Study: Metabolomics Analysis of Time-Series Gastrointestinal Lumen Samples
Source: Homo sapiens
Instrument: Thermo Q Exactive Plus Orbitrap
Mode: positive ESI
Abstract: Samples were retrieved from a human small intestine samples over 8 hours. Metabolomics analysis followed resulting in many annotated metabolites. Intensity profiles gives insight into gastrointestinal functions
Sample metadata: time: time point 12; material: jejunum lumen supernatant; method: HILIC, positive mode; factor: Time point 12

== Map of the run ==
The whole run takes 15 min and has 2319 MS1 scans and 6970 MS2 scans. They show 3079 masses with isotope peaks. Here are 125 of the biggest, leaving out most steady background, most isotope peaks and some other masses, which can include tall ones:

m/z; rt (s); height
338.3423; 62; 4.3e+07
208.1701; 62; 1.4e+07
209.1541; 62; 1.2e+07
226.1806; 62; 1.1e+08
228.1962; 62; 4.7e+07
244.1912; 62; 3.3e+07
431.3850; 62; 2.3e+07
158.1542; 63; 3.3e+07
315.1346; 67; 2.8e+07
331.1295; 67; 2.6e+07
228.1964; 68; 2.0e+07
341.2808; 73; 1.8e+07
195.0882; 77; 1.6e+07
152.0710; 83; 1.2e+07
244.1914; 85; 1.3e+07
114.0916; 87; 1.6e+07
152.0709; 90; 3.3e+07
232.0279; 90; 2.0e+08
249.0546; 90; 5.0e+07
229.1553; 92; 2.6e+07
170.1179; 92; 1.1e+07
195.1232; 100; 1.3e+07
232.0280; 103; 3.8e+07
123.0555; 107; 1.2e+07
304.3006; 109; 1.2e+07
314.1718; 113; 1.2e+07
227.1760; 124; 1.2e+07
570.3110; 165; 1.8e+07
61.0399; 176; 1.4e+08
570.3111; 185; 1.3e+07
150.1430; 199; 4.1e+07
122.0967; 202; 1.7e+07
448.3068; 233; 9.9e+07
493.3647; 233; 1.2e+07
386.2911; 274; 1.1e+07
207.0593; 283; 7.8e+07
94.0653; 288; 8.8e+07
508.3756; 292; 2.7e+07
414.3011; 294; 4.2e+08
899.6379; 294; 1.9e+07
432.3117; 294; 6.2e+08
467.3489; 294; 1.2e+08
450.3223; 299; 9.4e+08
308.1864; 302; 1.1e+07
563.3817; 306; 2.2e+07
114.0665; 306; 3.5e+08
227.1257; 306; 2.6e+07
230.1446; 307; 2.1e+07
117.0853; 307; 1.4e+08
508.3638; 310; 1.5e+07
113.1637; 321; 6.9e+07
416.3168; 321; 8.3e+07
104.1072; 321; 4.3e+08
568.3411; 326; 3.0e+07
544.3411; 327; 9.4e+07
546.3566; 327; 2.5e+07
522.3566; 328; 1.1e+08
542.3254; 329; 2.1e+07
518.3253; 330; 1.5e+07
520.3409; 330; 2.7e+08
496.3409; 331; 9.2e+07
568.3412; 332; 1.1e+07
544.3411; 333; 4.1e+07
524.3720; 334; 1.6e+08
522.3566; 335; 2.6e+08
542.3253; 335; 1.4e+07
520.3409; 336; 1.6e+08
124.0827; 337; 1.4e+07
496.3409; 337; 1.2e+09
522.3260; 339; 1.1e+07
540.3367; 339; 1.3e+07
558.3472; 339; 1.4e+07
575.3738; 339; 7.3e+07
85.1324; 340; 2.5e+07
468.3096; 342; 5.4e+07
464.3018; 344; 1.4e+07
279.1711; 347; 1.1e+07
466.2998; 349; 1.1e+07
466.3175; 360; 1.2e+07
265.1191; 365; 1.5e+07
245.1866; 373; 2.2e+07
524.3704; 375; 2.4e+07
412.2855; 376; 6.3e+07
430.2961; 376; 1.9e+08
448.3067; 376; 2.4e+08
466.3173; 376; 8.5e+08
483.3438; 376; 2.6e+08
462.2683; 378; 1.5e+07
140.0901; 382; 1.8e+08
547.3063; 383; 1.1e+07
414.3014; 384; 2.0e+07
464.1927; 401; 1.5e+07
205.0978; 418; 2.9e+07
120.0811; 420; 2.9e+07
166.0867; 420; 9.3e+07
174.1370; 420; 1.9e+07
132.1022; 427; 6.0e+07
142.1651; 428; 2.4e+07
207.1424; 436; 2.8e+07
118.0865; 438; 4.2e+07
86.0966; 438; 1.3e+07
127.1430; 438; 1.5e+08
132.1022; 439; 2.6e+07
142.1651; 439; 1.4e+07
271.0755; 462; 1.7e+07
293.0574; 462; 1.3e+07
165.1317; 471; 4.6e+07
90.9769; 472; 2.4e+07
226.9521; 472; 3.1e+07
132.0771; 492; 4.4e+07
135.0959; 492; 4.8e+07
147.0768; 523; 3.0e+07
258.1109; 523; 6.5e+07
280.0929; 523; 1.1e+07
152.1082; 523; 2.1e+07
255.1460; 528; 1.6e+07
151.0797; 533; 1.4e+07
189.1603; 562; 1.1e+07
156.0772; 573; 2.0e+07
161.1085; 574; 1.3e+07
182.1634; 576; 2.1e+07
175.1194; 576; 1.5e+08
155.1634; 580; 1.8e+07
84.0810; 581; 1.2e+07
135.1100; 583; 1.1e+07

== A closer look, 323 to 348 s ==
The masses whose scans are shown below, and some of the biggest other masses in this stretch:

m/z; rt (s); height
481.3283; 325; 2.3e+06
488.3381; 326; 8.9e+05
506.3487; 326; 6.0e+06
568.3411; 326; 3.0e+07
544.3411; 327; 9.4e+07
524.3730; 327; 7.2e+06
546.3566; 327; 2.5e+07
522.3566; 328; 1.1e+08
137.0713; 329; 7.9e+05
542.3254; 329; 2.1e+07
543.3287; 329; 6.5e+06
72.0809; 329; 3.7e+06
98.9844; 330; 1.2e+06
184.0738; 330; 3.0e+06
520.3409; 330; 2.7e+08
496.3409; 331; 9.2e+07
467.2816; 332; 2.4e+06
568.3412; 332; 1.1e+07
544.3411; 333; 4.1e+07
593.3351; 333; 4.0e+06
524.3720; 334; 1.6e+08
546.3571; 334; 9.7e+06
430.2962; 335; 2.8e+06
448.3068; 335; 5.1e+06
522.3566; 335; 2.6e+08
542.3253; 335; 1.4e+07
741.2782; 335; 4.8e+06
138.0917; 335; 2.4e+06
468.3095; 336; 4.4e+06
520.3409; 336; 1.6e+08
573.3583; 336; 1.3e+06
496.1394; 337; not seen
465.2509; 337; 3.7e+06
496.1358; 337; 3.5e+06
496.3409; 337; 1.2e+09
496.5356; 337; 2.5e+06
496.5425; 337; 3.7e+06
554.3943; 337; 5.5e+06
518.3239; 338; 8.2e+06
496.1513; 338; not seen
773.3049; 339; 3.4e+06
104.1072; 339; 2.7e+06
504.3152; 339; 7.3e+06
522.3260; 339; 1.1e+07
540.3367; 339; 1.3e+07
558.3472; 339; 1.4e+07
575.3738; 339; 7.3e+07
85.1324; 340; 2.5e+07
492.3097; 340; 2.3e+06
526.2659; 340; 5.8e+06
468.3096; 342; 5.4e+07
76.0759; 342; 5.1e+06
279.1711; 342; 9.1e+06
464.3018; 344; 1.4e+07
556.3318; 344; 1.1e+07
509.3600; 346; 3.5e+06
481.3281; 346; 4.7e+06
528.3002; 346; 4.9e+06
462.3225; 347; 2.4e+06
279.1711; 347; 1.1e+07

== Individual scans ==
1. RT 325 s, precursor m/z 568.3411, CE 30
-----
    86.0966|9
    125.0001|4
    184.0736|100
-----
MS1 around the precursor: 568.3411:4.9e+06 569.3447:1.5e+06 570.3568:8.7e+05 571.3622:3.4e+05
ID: Composition C30H51NO7P+; not identified further. Estimated probability 0.98. Likely class: Glycerophospholipids.
Peak formulas, by exact mass: 184.0736 C5H15NO4P+; 125.0001 C2H6O4P+; 86.0966 C5H12N+

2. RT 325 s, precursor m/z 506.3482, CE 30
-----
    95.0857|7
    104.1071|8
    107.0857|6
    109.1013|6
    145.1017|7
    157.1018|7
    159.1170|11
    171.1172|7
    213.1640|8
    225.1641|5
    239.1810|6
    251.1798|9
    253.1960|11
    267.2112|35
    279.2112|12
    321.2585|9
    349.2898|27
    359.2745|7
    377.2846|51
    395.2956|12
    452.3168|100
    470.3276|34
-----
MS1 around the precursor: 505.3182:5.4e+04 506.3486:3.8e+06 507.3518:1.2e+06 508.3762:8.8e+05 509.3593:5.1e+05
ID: Composition C29H48NO6+; not identified further. Estimated probability 0.99. Likely class: Steroids and steroid derivatives.
Peak formulas, by exact mass: 470.3276 C29H44NO4+ (2 H2O lost); 452.3168 C29H42NO3+ (3 H2O lost); 395.2956 C27H39O2+; 377.2846 C27H37O+; 359.2745 C27H35+; 349.2898 C26H37+; 267.2112 C20H27+; 253.1960 C19H25+; 251.1798 C19H23+; 225.1641 C17H21+; 213.1640 C16H21+; 171.1172 C13H15+; 159.1170 C12H15+; 157.1018 C12H13+; 145.1017 C11H13+; 109.1013 C8H13+; 107.0857 C8H11+; 104.1071 C5H14NO+; 95.0857 C7H11+

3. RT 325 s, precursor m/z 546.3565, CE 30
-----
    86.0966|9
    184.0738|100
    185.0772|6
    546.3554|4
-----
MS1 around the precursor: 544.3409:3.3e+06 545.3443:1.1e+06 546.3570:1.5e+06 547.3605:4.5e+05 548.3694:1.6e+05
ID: Tentative composition C26H54NNaO7P+. This ion alone may not settle the call. Estimated probability 0.87.
Peak formulas, by exact mass: 546.3554 precursor; 86.0966 C5H12N+

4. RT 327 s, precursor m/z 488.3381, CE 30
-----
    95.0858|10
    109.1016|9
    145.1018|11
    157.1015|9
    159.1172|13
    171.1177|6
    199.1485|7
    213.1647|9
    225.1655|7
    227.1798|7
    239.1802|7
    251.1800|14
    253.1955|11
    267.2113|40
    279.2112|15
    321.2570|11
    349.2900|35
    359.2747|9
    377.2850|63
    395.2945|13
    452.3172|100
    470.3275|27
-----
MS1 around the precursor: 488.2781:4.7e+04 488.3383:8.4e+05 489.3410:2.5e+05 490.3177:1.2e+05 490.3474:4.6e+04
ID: Composition C29H46NO5+; not identified further. Estimated probability 0.99.
Peak formulas, by exact mass: 470.3275 C29H44NO4+ (H2O lost); 452.3172 C29H42NO3+ (2 H2O lost); 395.2945 C27H39O2+ (C2H7NO3 lost); 377.2850 C27H37O+; 359.2747 C27H35+; 349.2900 C26H37+; 279.2112 C21H27+; 267.2113 C20H27+; 253.1955 C19H25+; 251.1800 C19H23+; 239.1802 C18H23+; 227.1798 C17H23+; 213.1647 C16H21+; 199.1485 C15H19+; 171.1177 C13H15+; 159.1172 C12H15+; 157.1015 C12H13+; 145.1018 C11H13+; 109.1016 C8H13+; 95.0858 C7H11+

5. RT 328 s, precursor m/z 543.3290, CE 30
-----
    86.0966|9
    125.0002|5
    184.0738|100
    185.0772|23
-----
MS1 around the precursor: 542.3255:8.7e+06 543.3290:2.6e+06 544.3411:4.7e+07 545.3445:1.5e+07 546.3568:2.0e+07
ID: Probably LPC 20:5, C28H48NO7P, as [M+H]+. What was isolated is the M+1 isotope of that ion. Estimated probability 0.77.

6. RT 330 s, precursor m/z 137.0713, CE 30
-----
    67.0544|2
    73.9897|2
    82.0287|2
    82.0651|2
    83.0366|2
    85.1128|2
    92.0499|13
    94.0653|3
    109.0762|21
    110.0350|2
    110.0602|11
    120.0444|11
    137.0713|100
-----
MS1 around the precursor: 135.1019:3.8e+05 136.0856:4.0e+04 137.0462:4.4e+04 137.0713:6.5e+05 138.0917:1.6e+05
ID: Composition C7H9N2O+; not identified further. Estimated probability 1.00.
Peak formulas, by exact mass: 137.0713 precursor; 120.0444 C7H6NO+ (NH3 lost); 110.0602 C6H8NO+ (HCN lost); 109.0762 C6H9N2+ (CO lost); 94.0653 C6H8N+ (HNCO lost); 92.0499 C6H6N+ (CH3NO lost); 82.0651 C5H8N+ (C2HNO lost); 82.0287 C4H4NO+ (C3H5N lost); 67.0544 C5H7+ (C2H2N2O lost)

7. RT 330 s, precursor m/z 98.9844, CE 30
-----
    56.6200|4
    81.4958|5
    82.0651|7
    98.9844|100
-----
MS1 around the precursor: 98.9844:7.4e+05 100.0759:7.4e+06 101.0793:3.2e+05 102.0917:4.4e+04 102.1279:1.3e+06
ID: Composition H4O4P+; not identified further. May be an in-source fragment.

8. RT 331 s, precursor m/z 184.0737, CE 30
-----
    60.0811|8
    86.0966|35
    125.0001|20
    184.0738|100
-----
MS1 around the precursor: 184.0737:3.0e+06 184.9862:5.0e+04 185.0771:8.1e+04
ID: Composition C5H15NO4P+; not identified further. May be an in-source fragment. Estimated probability 1.00.
Peak formulas, by exact mass: 184.0738 precursor; 125.0001 C2H6O4P+ (C3H9N lost); 86.0966 C5H12N+ (H3PO4 lost); 60.0811 C3H10N+

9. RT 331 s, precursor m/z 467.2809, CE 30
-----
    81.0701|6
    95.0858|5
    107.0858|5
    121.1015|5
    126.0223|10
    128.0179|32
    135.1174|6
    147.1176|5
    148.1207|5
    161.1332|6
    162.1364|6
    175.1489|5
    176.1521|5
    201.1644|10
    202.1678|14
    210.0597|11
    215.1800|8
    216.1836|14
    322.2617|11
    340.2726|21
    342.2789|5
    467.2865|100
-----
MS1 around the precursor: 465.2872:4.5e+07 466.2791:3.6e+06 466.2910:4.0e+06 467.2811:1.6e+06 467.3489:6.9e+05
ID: By mass alone: 161.1332 C12H17+, 147.1176 C11H15+, 135.1174 C10H15+, 121.1015 C9H13+, 107.0858 C8H11+, 95.0858 C7H11+, 81.0701 C6H9+.

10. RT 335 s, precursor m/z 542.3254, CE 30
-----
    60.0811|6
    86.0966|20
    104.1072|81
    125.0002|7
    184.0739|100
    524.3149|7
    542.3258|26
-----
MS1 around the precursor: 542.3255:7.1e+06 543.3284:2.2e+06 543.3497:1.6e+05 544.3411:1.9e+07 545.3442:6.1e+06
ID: Lipid: LPC 20:5 (C28H48NO7P, [M+H]+). The chain is known only by its carbons and double bonds.
Peak formulas, by exact mass: 542.3258 precursor; 524.3149 C28H47NO6P+ (H2O lost); 184.0739 C5H15NO4P+; 125.0002 C2H6O4P+; 104.1072 C5H14NO+; 86.0966 C5H12N+; 60.0811 C3H10N+

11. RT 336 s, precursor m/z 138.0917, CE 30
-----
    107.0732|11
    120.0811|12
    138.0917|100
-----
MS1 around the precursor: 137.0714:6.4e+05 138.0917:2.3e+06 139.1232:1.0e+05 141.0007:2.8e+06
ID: Ion C8H12NO+, likely [M+H]+ of C8H11NO; structure open. Estimated probability 0.98. Likely class: Pyridines and derivatives.
Peak formulas, by exact mass: 138.0917 precursor; 120.0811 C8H10N+ (H2O lost); 107.0732 C7H9N+•
Possible structures for C8H11NO [M+H]+ (probability): 2-(6-methyl-3-pyridinyl)ethanol, Cc1ccc(CCO)cn1 0.11; something else 0.89

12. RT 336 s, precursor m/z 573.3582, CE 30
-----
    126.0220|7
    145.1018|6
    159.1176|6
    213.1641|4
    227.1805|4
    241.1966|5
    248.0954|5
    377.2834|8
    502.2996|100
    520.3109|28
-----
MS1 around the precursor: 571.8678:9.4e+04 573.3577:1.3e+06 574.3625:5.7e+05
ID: Ion C29H53N2O7S+, likely [M+NH4]+ of C29H49NO7S; structure open. Estimated probability 0.91. Likely class: Steroids and steroid derivatives.
Peak formulas, by exact mass: 520.3109 C29H46NO5S+ (2 H2O + NH3 lost); 502.2996 C29H44NO4S+; 377.2834 C19H41N2O3S+; 248.0954 C10H18NO4S+; 241.1966 C18H25+; 227.1805 C17H23+; 213.1641 C16H21+; 159.1176 C12H15+; 145.1018 C11H13+; 126.0220 C2H8NO3S+
Possible structures for C29H49NO7S [M+NH4]+ (probability): CC(=CCCC(C)C1CCC2C3C(O)CC4CC(O)CCC4(C)C3CC(O)C12C)C(=O)NCCS(=O)(=O)O (in silico) 0.15; something else 0.85

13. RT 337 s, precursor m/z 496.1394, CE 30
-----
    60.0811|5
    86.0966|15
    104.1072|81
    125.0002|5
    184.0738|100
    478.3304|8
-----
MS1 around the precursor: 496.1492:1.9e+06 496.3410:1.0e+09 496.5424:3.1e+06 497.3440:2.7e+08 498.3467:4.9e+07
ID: Tentative formulas, best first: C22H27NO10P+, score 0.12. By mass alone: 104.1072 C5H14NO+, 86.0966 C5H12N+, 60.0811 C3H10N+.

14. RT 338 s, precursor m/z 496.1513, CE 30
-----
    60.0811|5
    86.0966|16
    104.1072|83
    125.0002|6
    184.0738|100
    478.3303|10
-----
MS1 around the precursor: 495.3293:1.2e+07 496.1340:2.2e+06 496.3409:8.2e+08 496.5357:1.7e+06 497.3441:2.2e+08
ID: Tentative formulas, best first: C25H28ClNNaO6+, score 0.11. By mass alone: 104.1072 C5H14NO+, 86.0966 C5H12N+, 60.0811 C3H10N+.

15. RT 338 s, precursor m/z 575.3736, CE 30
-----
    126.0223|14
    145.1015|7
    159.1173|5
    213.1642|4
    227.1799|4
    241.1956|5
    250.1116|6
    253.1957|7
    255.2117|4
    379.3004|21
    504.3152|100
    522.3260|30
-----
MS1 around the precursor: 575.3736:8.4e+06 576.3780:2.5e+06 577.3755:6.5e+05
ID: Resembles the [M+NH4]+ spectrum of trihydroxycholestanoic acid (CC(CCCC(C)C1CCC2C3C(O)CC4CC(O)CCC4(C)C3CC(O)C12C)C(=O)O, m/z 468.3684); the precursor differs by +C2H5NO2S. Ion C29H55N2O7S+, neutral C29H51NO7S. Most simply taurine added as an amide, position undetermined. The formula is firmer than the structure.
Peak formulas, by exact mass: 522.3260 C29H48NO5S+ (2 H2O + NH3 lost); 504.3152 C29H46NO4S+; 255.2117 C19H27+; 253.1957 C19H25+; 241.1956 C18H25+; 227.1799 C17H23+; 213.1642 C16H21+; 159.1173 C12H15+; 145.1015 C11H13+

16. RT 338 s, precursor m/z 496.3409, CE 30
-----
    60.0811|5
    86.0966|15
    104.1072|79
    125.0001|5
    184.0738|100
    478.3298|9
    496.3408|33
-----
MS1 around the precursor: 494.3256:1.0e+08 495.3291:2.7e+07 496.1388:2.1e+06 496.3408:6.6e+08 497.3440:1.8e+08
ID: Lipid: LPC 16:0 (C24H50NO7P, [M+H]+). Branching and the place of the chain on the backbone are not determined.
Peak formulas, by exact mass: 496.3408 precursor; 478.3298 C24H49NO6P+ (H2O lost); 184.0738 C5H15NO4P+; 125.0001 C2H6O4P+; 104.1072 C5H14NO+; 86.0966 C5H12N+; 60.0811 C3H10N+

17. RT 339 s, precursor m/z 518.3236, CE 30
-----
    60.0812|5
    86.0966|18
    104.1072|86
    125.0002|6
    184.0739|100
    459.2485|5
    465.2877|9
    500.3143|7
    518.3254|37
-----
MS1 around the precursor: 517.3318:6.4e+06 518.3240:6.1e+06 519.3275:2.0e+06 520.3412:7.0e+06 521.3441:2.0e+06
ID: Elutes with scan 16, and the two masses fit one molecule, C24H50NO7P, as [M+H]+ there and [M+Na]+ here. The ion is then C24H50NNaO7P+.
Peak formulas, by exact mass: 518.3254 precursor; 459.2485 C21H41NaO7P+ (C3H9N lost); 104.1072 C5H14NO+; 86.0966 C5H12N+; 60.0812 C3H10N+

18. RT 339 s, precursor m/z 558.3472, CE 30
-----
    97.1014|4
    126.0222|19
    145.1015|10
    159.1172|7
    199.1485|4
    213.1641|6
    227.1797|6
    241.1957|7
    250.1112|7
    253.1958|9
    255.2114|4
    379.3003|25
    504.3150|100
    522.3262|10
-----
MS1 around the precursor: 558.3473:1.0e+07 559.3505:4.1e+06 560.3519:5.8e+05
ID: Comes out with scan 15, and the two masses fit one molecule, C29H51NO7S, as [M+NH4]+ there and [M+H]+ here. So this ion is probably C29H52NO7S+.
Peak formulas, by exact mass: 522.3262 C29H48NO5S+ (2 H2O lost); 504.3150 C29H46NO4S+ (3 H2O lost); 379.3003 C27H39O+; 253.1958 C19H25+; 250.1112 C10H20NO4S+; 227.1797 C17H23+; 213.1641 C16H21+; 199.1485 C15H19+; 159.1172 C12H15+; 145.1015 C11H13+; 126.0222 C2H8NO3S+

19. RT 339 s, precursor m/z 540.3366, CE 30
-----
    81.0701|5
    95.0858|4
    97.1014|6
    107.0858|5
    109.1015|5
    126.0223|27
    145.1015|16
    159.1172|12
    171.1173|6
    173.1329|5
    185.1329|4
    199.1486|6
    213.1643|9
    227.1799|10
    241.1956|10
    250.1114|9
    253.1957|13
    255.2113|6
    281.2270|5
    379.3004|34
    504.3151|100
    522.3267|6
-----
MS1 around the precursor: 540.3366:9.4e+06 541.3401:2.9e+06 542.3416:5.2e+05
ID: Appears at about the same time as scan 15, and together they fit one molecule, C29H51NO7S, as [M+NH4]+ there and [M+H-H2O]+ here. That would make the ion C29H50NO6S+.
Peak formulas, by exact mass: 522.3267 C29H48NO5S+ (H2O lost); 504.3151 C29H46NO4S+ (2 H2O lost); 379.3004 C27H39O+; 255.2113 C19H27+; 241.1956 C18H25+; 213.1643 C16H21+; 199.1486 C15H19+; 185.1329 C14H17+; 173.1329 C13H17+; 171.1173 C13H15+; 159.1172 C12H15+; 145.1015 C11H13+; 126.0223 C2H8NO3S+; 109.1015 C8H13+; 107.0858 C8H11+; 95.0858 C7H11+; 81.0701 C6H9+

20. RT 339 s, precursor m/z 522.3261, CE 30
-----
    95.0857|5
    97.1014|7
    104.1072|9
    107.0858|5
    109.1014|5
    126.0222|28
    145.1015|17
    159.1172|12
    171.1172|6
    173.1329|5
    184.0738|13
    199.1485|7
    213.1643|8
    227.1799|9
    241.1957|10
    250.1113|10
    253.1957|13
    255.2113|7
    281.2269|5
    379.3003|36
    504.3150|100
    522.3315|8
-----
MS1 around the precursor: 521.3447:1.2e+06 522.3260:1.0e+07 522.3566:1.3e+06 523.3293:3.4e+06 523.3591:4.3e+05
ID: Comes out with scan 15, and together they fit one molecule, C29H51NO7S, as [M+NH4]+ there and [M+H-2H2O]+ here. That would make the ion C29H48NO5S+.
Peak formulas, by exact mass: 522.3315 precursor; 504.3150 C29H46NO4S+ (H2O lost); 379.3003 C27H39O+; 255.2113 C19H27+; 253.1957 C19H25+; 250.1113 C10H20NO4S+; 241.1957 C18H25+; 227.1799 C17H23+; 213.1643 C16H21+; 199.1485 C15H19+; 173.1329 C13H17+; 171.1172 C13H15+; 159.1172 C12H15+; 145.1015 C11H13+; 126.0222 C2H8NO3S+; 109.1014 C8H13+; 107.0858 C8H11+; 95.0857 C7H11+

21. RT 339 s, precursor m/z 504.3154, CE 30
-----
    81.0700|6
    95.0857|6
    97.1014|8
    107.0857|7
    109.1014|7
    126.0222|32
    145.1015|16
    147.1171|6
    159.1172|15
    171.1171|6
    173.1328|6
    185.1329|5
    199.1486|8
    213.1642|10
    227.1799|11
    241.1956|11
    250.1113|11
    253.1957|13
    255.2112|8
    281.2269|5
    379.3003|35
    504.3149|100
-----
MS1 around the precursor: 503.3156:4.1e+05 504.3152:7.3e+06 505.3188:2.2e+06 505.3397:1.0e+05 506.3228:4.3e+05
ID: Elutes with scan 15, whose fragments include this mass, so it may be a piece broken off in the ion source. From this scan alone: Composition C29H46NO4S+; not identified further. This ion alone may not settle the call. Estimated probability 0.97.
Peak formulas, by exact mass: 504.3149 precursor; 379.3003 C27H39O+; 281.2269 C21H29+; 255.2112 C19H27+; 253.1957 C19H25+; 250.1113 C10H20NO4S+; 241.1956 C18H25+; 227.1799 C17H23+; 213.1642 C16H21+; 199.1486 C15H19+; 185.1329 C14H17+; 173.1328 C13H17+; 171.1171 C13H15+; 159.1172 C12H15+; 147.1171 C11H15+; 145.1015 C11H13+; 126.0222 C2H8NO3S+; 109.1014 C8H13+; 107.0857 C8H11+; 97.1014 C7H13+; 95.0857 C7H11+; 81.0700 C6H9+

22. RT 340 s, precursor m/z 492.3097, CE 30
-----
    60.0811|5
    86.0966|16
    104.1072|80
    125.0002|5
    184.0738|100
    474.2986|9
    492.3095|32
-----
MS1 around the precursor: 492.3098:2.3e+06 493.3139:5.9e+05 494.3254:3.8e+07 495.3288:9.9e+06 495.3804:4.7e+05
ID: [M+H]+ of LPC 16:2, C24H46NO7P (rule-based lipid annotation). The chain is known only by its carbons and double bonds.
Peak formulas, by exact mass: 492.3095 precursor; 474.2986 C24H45NO6P+ (H2O lost); 184.0738 C5H15NO4P+; 125.0002 C2H6O4P+; 104.1072 C5H14NO+; 86.0966 C5H12N+; 60.0811 C3H10N+

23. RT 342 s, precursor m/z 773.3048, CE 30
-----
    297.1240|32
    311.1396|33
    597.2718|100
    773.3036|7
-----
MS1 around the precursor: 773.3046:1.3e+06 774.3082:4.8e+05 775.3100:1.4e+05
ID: Ion C40H45N4O12+, likely [M+H]+ of C40H44N4O12; structure open. Estimated probability 0.75.
Peak formulas, by exact mass: 773.3036 precursor; 597.2718 C34H37N4O6+; 311.1396 C18H19N2O3+; 297.1240 C17H17N2O3+
Possible structures for C40H44N4O12 [M+H]+ (probability): C=CC1=C(C)C(C=c2[nH]c(=Cc3[nH]c(C=C4NC(=O)C(C)=C4C=C)c(C)c3CCC(=O)OC3OC(C(=O)O)C(O)C(O)C3O)c(CCC(=O)OC)c2C)=NC1=O (in silico) 0.07; C=CC1=C(C)C(=Cc2[nH]c(C=c3[nH]c(=CC4=NC(=O)C(C)=C4C=C)c(C)c3CCC(=O)OC)c(CCC(=O)OC3OC(C(=O)O)C(O)C(O)C3O)c2C)NC1=O (in silico) 0.04; something else 0.89

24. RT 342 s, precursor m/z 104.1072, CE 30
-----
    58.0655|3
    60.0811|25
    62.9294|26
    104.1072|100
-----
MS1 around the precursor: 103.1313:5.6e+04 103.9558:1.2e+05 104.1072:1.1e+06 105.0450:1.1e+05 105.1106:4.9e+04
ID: Composition C5H14NO+; not identified further. Estimated probability 1.00. Likely class: Organonitrogen compounds. May be an in-source fragment.
Peak formulas, by exact mass: 104.1072 precursor; 60.0811 C3H10N+ (C2H4O lost); 58.0655 C3H8N+ (C2H6O lost)

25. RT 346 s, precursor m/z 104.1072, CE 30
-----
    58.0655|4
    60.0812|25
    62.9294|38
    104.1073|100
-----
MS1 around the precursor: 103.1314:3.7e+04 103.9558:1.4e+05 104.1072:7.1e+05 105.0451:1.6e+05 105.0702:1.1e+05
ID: Composition C5H14NO+; not identified further. May be an in-source fragment.

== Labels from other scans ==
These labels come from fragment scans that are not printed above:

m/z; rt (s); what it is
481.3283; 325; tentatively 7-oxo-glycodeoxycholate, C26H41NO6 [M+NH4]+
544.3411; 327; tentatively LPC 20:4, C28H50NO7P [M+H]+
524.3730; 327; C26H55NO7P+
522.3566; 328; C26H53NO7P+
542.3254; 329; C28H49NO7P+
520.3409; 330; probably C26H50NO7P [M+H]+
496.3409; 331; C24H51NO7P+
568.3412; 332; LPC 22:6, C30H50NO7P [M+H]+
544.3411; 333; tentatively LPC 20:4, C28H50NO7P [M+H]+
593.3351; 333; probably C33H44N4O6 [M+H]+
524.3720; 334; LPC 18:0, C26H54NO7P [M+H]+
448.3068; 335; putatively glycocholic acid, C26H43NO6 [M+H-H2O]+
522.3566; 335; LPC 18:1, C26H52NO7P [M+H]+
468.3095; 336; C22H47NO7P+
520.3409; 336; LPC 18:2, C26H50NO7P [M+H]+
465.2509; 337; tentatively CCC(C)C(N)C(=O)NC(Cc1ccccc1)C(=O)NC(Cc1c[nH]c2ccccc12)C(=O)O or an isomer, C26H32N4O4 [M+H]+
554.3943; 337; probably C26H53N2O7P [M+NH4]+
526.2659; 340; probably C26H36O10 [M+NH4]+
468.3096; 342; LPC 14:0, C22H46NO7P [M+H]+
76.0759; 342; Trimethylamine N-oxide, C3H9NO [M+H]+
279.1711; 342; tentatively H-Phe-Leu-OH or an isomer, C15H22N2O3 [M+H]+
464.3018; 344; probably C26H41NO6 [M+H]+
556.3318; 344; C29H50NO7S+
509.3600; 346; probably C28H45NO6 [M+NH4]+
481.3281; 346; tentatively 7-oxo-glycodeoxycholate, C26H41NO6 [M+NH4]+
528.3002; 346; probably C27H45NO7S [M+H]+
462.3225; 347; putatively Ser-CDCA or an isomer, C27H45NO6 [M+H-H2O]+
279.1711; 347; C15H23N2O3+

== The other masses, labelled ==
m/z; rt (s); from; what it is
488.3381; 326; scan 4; C29H46NO5+
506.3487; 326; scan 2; C29H48NO6+
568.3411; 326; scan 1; C30H51NO7P+
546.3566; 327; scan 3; tentatively C26H54NNaO7P+
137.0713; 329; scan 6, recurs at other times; C7H9N2O+ (perhaps background, or a peak's tail)
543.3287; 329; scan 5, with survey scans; probably an isotope peak of 542.3254
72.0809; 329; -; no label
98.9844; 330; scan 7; probably H4O4P+
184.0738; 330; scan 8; C5H15NO4P+
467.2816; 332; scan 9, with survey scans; probably an isotope peak of 464.2840
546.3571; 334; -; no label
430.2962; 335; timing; probably [M+H-2H2O]+ of the molecule that gives 448.3068 (putatively glycocholic acid)
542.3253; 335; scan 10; LPC 20:5, C28H48NO7P [M+H]+
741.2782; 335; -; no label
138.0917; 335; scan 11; probably C8H11NO [M+H]+
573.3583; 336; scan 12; probably C29H49NO7S [M+NH4]+
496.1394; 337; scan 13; no label
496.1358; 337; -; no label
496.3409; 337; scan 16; LPC 16:0, C24H50NO7P [M+H]+
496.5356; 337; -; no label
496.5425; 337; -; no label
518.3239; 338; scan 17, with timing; probably [M+Na]+ of the molecule that gives 496.3409 (LPC 16:0)
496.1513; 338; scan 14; no label
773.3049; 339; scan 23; probably C40H44N4O12 [M+H]+
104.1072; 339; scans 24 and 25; C5H14NO+
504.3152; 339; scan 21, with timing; C29H46NO4S+, probably an in-source fragment of the molecule that gives 575.3738 (C29H51NO7S)
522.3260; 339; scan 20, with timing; probably [M+H-2H2O]+ of the molecule that gives 575.3738 (C29H51NO7S)
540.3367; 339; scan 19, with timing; probably [M+H-H2O]+ of the molecule that gives 575.3738 (C29H51NO7S)
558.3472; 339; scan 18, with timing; probably [M+H]+ of the molecule that gives 575.3738 (C29H51NO7S)
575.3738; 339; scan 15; probably C29H51NO7S [M+NH4]+
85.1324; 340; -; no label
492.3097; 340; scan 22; LPC 16:2, C24H46NO7P [M+H]+

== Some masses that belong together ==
- At 335 s, 2 masses probably come from one molecule, putatively glycocholic acid (C26H43NO6): 448.3068 [M+H-H2O]+ and 430.2962 [M+H-2H2O]+.
- At 337 s, 2 masses probably come from one molecule, LPC 16:0 (C24H50NO7P): 496.3409 [M+H]+ and 518.3239 [M+Na]+.
- At 339 s, 5 masses probably come from one molecule, C29H51NO7S: 575.3738 [M+NH4]+, 558.3472 [M+H]+, 540.3367 [M+H-H2O]+, 522.3260 [M+H-2H2O]+ and 504.3152 fragment.